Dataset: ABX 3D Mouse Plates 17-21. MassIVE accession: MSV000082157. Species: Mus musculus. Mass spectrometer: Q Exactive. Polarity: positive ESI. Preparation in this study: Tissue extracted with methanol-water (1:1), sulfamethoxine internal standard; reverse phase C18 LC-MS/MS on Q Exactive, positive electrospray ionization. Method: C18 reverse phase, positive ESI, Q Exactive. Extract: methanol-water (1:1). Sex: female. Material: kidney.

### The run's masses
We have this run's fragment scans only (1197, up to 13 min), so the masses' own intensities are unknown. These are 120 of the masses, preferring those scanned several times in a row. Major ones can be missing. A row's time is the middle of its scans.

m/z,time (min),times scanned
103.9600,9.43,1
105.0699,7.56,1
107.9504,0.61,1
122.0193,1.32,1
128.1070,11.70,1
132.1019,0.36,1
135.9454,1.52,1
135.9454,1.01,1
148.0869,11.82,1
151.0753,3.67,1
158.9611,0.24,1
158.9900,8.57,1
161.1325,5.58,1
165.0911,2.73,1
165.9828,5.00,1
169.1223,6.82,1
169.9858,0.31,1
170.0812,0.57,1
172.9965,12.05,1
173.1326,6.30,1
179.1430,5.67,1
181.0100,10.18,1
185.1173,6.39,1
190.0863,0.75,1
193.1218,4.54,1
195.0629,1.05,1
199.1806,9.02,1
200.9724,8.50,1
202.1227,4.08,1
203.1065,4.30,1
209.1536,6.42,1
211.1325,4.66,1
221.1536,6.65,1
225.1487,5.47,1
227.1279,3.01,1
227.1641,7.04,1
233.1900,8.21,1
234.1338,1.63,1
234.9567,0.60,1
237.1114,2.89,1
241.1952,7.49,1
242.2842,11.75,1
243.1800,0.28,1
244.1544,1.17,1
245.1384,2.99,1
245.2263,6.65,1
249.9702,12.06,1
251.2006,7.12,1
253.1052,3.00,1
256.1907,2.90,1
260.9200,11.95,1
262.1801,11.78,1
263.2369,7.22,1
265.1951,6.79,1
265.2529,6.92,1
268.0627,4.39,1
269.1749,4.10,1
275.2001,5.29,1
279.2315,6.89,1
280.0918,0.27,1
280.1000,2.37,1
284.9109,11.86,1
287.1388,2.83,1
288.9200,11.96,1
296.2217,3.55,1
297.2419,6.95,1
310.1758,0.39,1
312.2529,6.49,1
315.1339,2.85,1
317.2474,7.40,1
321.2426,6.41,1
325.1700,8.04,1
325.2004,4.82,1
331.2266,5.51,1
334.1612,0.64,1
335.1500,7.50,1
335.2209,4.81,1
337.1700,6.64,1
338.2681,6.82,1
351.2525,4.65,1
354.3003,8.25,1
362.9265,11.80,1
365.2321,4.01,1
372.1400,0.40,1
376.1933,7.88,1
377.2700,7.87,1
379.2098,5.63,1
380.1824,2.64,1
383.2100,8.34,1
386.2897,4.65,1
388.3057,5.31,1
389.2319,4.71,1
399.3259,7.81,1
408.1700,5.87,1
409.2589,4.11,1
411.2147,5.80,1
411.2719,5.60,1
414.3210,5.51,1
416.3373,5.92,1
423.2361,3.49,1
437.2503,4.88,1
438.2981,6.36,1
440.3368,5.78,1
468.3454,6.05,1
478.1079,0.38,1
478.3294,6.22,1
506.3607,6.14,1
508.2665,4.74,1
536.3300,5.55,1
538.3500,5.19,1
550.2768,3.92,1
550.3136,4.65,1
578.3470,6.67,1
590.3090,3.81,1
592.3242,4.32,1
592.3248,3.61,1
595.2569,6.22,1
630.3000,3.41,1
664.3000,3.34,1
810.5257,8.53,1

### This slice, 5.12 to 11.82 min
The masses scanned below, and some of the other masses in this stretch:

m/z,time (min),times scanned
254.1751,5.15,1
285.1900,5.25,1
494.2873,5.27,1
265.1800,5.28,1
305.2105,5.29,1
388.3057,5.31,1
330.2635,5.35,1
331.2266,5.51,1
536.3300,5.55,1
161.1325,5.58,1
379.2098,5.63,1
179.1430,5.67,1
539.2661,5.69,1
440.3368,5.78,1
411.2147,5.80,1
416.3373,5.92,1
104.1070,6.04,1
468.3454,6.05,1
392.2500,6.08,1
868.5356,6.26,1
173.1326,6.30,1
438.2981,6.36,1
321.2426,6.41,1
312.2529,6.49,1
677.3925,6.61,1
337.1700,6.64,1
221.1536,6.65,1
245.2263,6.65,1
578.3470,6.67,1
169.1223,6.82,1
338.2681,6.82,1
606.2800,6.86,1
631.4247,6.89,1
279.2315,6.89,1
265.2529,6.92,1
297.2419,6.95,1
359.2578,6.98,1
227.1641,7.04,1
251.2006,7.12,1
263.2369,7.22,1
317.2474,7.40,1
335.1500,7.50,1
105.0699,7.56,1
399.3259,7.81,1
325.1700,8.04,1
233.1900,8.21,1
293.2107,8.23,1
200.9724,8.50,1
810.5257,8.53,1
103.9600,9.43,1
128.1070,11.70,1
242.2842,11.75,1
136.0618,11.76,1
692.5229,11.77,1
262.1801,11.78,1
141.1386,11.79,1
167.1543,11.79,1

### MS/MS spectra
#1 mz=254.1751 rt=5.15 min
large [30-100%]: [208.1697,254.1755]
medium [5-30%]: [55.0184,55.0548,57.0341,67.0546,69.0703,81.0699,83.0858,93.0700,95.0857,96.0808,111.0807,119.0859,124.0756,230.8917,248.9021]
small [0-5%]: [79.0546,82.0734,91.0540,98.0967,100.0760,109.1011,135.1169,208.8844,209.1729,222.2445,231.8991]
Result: Ion formula C14H24NO3+; adduct and structure open.
Fragment ions:
  55.0184 = C3H3O+
  55.0548 = C4H7+
  57.0341 = C3H5O+
  67.0546 = C5H7+
  69.0703 = C5H9+
  81.0699 = C6H9+
  83.0858 = C6H11+
  93.0700 = C7H9+
  95.0857 = C7H11+
  96.0808 = C6H10N+
  98.0967 = C6H12N+
  100.0760 = C5H10NO+
  111.0807 = C7H11O+
  119.0859 = C9H11+
  124.0756 = C7H10NO+
  208.1697 = C13H22NO+
  254.1755 = precursor

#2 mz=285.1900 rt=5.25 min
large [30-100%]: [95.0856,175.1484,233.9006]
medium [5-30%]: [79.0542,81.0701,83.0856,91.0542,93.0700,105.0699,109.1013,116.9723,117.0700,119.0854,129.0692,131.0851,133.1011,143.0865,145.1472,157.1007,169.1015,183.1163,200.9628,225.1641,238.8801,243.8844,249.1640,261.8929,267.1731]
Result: Fragments with one fitting formula: 109.1013 C8H13+, 95.0856 C7H11+, 93.0700 C7H9+, 83.0856 C6H11+, 81.0701 C6H9+, 79.0542 C6H7+.

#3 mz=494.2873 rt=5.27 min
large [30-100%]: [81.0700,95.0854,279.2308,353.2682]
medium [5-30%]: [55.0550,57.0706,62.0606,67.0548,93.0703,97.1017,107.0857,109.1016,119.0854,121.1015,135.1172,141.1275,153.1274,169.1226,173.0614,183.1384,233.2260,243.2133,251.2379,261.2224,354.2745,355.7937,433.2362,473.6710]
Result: Probably PE 18:1, C23H44NO8P, as [M+H]+.
Fragment ions:
  55.0550 = C4H7+
  57.0706 = C4H9+
  62.0606 = C2H8NO+
  67.0548 = C5H7+
  81.0700 = C6H9+
  93.0703 = C7H9+
  95.0854 = C7H11+
  97.1017 = C7H13+
  107.0857 = C8H11+
  109.1016 = C8H13+
  119.0854 = C9H11+
  121.1015 = C9H13+
  135.1172 = C10H15+
  141.1275 = C9H17O+
  153.1274 = C10H17O+
  169.1226 = C10H17O2+
  183.1384 = C11H19O2+
  233.2260 = C17H29+
  251.2379 = C17H31O+
  261.2224 = C18H29O+
  353.2682 = C21H37O4+
  433.2362 = C21H38O7P+

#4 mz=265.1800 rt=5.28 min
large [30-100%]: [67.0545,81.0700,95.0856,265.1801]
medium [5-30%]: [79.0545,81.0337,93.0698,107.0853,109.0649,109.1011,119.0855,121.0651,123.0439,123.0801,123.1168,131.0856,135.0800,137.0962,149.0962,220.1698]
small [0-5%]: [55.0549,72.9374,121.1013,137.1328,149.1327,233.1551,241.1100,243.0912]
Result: Ion formula C16H25O3+; adduct and structure open.
Fragment ions:
  55.0549 = C4H7+
  67.0545 = C5H7+
  79.0545 = C6H7+
  81.0337 = C5H5O+
  81.0700 = C6H9+
  93.0698 = C7H9+
  95.0856 = C7H11+
  107.0853 = C8H11+
  109.0649 = C7H9O+
  109.1011 = C8H13+
  119.0855 = C9H11+
  121.0651 = C8H9O+
  121.1013 = C9H13+
  123.0439 = C7H7O2+
  123.0801 = C8H11O+
  123.1168 = C9H15+
  131.0856 = C10H11+
  135.0800 = C9H11O+
  137.0962 = C9H13O+
  137.1328 = C10H17+
  149.0962 = C10H13O+
  149.1327 = C11H17+
  265.1801 = precursor

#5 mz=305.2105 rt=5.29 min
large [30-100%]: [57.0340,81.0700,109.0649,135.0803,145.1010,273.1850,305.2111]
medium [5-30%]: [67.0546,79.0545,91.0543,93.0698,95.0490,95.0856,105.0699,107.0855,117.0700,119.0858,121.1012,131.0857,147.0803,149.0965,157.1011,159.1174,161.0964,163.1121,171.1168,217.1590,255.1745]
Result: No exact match. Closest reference: FA 20:4;O ([M+H-H2O]+ 303.2319), shifted by +1.9793 (+O -CH2). Ion formula C19H29O3+. The link is tentative.
Fragment ions:
  57.0340 = C3H5O+
  67.0546 = C5H7+
  79.0545 = C6H7+
  81.0700 = C6H9+
  91.0543 = C7H7+
  93.0698 = C7H9+
  95.0490 = C6H7O+
  95.0856 = C7H11+
  105.0699 = C8H9+
  107.0855 = C8H11+
  109.0649 = C7H9O+
  117.0700 = C9H9+
  119.0858 = C9H11+
  121.1012 = C9H13+
  131.0857 = C10H11+
  135.0803 = C9H11O+
  145.1010 = C11H13+
  147.0803 = C10H11O+
  149.0965 = C10H13O+
  157.1011 = C12H13+
  159.1174 = C12H15+
  161.0964 = C11H13O+
  163.1121 = C11H15O+
  171.1168 = C13H15+
  305.2111 = precursor

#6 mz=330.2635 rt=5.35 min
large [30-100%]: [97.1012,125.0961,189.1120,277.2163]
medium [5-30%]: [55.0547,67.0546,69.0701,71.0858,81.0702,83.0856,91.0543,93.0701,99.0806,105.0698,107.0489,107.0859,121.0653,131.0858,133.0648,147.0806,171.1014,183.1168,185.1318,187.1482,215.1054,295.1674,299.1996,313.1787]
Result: Ion formula C18H36NO4+; adduct and structure open.
Fragment ions:
  55.0547 = C4H7+
  67.0546 = C5H7+
  69.0701 = C5H9+
  71.0858 = C5H11+
  81.0702 = C6H9+
  83.0856 = C6H11+
  91.0543 = C7H7+
  93.0701 = C7H9+
  97.1012 = C7H13+
  99.0806 = C6H11O+
  105.0698 = C8H9+
  107.0489 = C7H7O+
  107.0859 = C8H11+
  121.0653 = C8H9O+
  125.0961 = C8H13O+
  131.0858 = C10H11+
  133.0648 = C9H9O+
  147.0806 = C10H11O+
  171.1014 = C9H15O3+
  189.1120 = C9H17O4+
  277.2163 = C18H29O2+

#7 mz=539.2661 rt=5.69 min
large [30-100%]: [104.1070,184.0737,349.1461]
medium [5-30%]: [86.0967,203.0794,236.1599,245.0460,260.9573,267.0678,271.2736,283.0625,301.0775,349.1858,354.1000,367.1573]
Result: Fragments with one fitting formula: 104.1070 C5H14NO+, 86.0967 C5H12N+. Commonly read as 104.1070 (choline), though other structures fit.

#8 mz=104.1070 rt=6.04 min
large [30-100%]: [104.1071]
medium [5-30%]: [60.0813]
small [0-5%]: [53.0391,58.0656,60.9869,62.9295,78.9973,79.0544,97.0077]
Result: [M]+ of C5H14NO; a weak lead is Choline, C[N+](C)(C)CCO or something close to it. Class: Organonitrogen compounds.
Fragment ions:
  53.0391 = C4H5+
  58.0656 = C3H8N+
  60.0813 = C3H10N+
  104.1071 = precursor
Structure candidates for C5H14NO [M]+, most likely first:
  Choline, C[N+](C)(C)CCO (0.46)
  not listed (0.54)

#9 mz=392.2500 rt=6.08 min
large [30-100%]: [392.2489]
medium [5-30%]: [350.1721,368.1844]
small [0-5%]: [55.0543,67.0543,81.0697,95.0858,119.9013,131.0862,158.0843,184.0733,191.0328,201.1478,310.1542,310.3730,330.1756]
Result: Fragments with one fitting formula: 95.0858 C7H11+, 81.0697 C6H9+, 67.0543 C5H7+, 55.0543 C4H7+.

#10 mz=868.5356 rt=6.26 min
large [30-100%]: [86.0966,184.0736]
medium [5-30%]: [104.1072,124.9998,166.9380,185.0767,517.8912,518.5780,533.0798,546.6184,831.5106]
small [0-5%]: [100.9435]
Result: Fragments with one fitting formula: 104.1072 C5H14NO+, 86.0966 C5H12N+.

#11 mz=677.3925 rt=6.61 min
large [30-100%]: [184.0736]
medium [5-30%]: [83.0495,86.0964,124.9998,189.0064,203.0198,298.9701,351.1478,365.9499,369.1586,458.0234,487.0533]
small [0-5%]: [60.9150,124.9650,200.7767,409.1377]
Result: Fragments with one fitting formula: 86.0964 C5H12N+, 83.0495 C5H7O+.

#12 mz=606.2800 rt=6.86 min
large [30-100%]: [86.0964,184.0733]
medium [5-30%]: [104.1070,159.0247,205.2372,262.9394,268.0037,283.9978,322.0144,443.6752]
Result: Fragments with one fitting formula: 104.1070 C5H14NO+, 86.0964 C5H12N+. Commonly read as 104.1070 (choline), though other structures fit.

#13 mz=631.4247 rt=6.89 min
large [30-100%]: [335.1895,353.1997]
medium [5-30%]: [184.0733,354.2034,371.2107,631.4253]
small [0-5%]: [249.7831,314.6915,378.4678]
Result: Ranked ion formulas (unconfirmed): C34H65O6P2+, score 0.33.

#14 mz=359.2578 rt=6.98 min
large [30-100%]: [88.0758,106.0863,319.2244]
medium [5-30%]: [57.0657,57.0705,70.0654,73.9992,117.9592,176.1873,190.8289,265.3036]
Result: Fragments with one fitting formula: 106.0863 C4H12NO2+, 88.0758 C4H10NO+, 70.0654 C4H8N+. Commonly read as 70.0654 (proline immonium), though other structures fit.

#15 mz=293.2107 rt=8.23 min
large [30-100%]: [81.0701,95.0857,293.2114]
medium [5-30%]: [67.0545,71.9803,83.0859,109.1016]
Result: Tentative composition C18H29O3+. A better scan would help confirm this.
Fragment ions:
  67.0545 = C5H7+
  81.0701 = C6H9+
  83.0859 = C6H11+
  95.0857 = C7H11+
  109.1016 = C8H13+
  293.2114 = precursor

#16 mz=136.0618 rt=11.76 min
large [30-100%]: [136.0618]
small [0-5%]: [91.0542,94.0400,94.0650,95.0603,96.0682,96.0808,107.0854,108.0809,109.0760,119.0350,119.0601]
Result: Ion formula C5H6N5+; adduct and structure open.

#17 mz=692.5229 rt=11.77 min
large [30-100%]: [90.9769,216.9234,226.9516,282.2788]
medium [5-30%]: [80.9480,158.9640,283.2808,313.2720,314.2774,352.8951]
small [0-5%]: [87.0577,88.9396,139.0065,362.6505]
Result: Tentative composition C37H75NO8P+. Some main peaks are unassigned, so the spectrum may be mixed.

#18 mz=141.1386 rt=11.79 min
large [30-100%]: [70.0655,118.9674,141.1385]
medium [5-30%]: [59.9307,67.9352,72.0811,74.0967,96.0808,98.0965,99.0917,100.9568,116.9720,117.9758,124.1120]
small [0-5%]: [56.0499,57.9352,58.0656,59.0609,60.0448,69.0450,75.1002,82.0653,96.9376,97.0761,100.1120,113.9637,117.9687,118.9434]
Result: Tentative composition C8H17N2+.

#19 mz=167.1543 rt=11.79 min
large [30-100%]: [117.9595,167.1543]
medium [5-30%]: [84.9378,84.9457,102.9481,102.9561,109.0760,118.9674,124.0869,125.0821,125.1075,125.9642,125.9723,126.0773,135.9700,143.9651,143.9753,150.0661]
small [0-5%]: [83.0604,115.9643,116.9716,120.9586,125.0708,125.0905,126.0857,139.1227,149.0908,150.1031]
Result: Tentative composition C10H19N2+. This ion alone may not settle the call. Some main peaks are unassigned, so the spectrum may be mixed.

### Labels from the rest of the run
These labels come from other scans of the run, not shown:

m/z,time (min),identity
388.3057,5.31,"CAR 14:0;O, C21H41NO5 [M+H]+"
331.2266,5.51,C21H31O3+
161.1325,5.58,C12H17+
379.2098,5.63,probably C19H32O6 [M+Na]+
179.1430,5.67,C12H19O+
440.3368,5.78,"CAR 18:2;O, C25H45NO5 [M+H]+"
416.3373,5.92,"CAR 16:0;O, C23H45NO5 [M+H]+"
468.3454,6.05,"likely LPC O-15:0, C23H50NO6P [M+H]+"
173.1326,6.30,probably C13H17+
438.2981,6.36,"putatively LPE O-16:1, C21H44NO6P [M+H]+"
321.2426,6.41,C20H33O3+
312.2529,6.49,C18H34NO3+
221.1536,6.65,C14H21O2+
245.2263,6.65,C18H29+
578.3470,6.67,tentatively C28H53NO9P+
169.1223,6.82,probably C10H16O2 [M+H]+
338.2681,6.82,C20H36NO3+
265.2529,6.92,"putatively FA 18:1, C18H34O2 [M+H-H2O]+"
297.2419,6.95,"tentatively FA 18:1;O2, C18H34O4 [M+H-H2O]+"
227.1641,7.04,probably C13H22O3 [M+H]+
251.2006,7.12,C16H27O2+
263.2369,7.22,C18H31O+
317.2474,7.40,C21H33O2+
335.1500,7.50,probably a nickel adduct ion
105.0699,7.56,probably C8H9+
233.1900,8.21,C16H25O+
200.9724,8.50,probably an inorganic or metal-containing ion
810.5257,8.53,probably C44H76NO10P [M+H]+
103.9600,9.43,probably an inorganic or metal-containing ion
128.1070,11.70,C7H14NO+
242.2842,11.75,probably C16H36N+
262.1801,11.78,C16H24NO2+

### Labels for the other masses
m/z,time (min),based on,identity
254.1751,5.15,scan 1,C14H24NO3+
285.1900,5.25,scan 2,no label
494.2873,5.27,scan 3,"likely PE 18:1, C23H44NO8P [M+H]+"
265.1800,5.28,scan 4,C16H25O3+
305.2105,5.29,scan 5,C19H29O3+
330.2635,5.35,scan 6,C18H36NO4+
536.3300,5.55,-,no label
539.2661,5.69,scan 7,no label
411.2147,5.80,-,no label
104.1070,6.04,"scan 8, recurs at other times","tentatively Choline or an isomer, C5H14NO [M]+ (perhaps background, or a peak's tail)"
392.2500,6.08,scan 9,no label
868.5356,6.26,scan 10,no label
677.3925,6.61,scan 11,no label
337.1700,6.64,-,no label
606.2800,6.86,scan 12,no label
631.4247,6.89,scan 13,no label
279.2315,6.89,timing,probably [M+H-2H2O]+ of the molecule that gives 297.2419 (tentatively FA 18:1;O2)
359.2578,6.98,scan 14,no label
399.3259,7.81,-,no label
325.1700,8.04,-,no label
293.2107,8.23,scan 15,tentatively C18H29O3+
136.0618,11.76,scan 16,probably C5H6N5+
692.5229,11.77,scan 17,tentatively C37H75NO8P+ (the spectrum may be mixed)
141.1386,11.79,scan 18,tentatively C8H17N2+
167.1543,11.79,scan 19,tentatively C10H19N2+ (the spectrum may be mixed)

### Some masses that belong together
- At 6.95 min, 2 masses probably come from one molecule, tentatively FA 18:1;O2 (C18H34O4): 297.2419 [M+H-H2O]+ and 279.2315 [M+H-2H2O]+.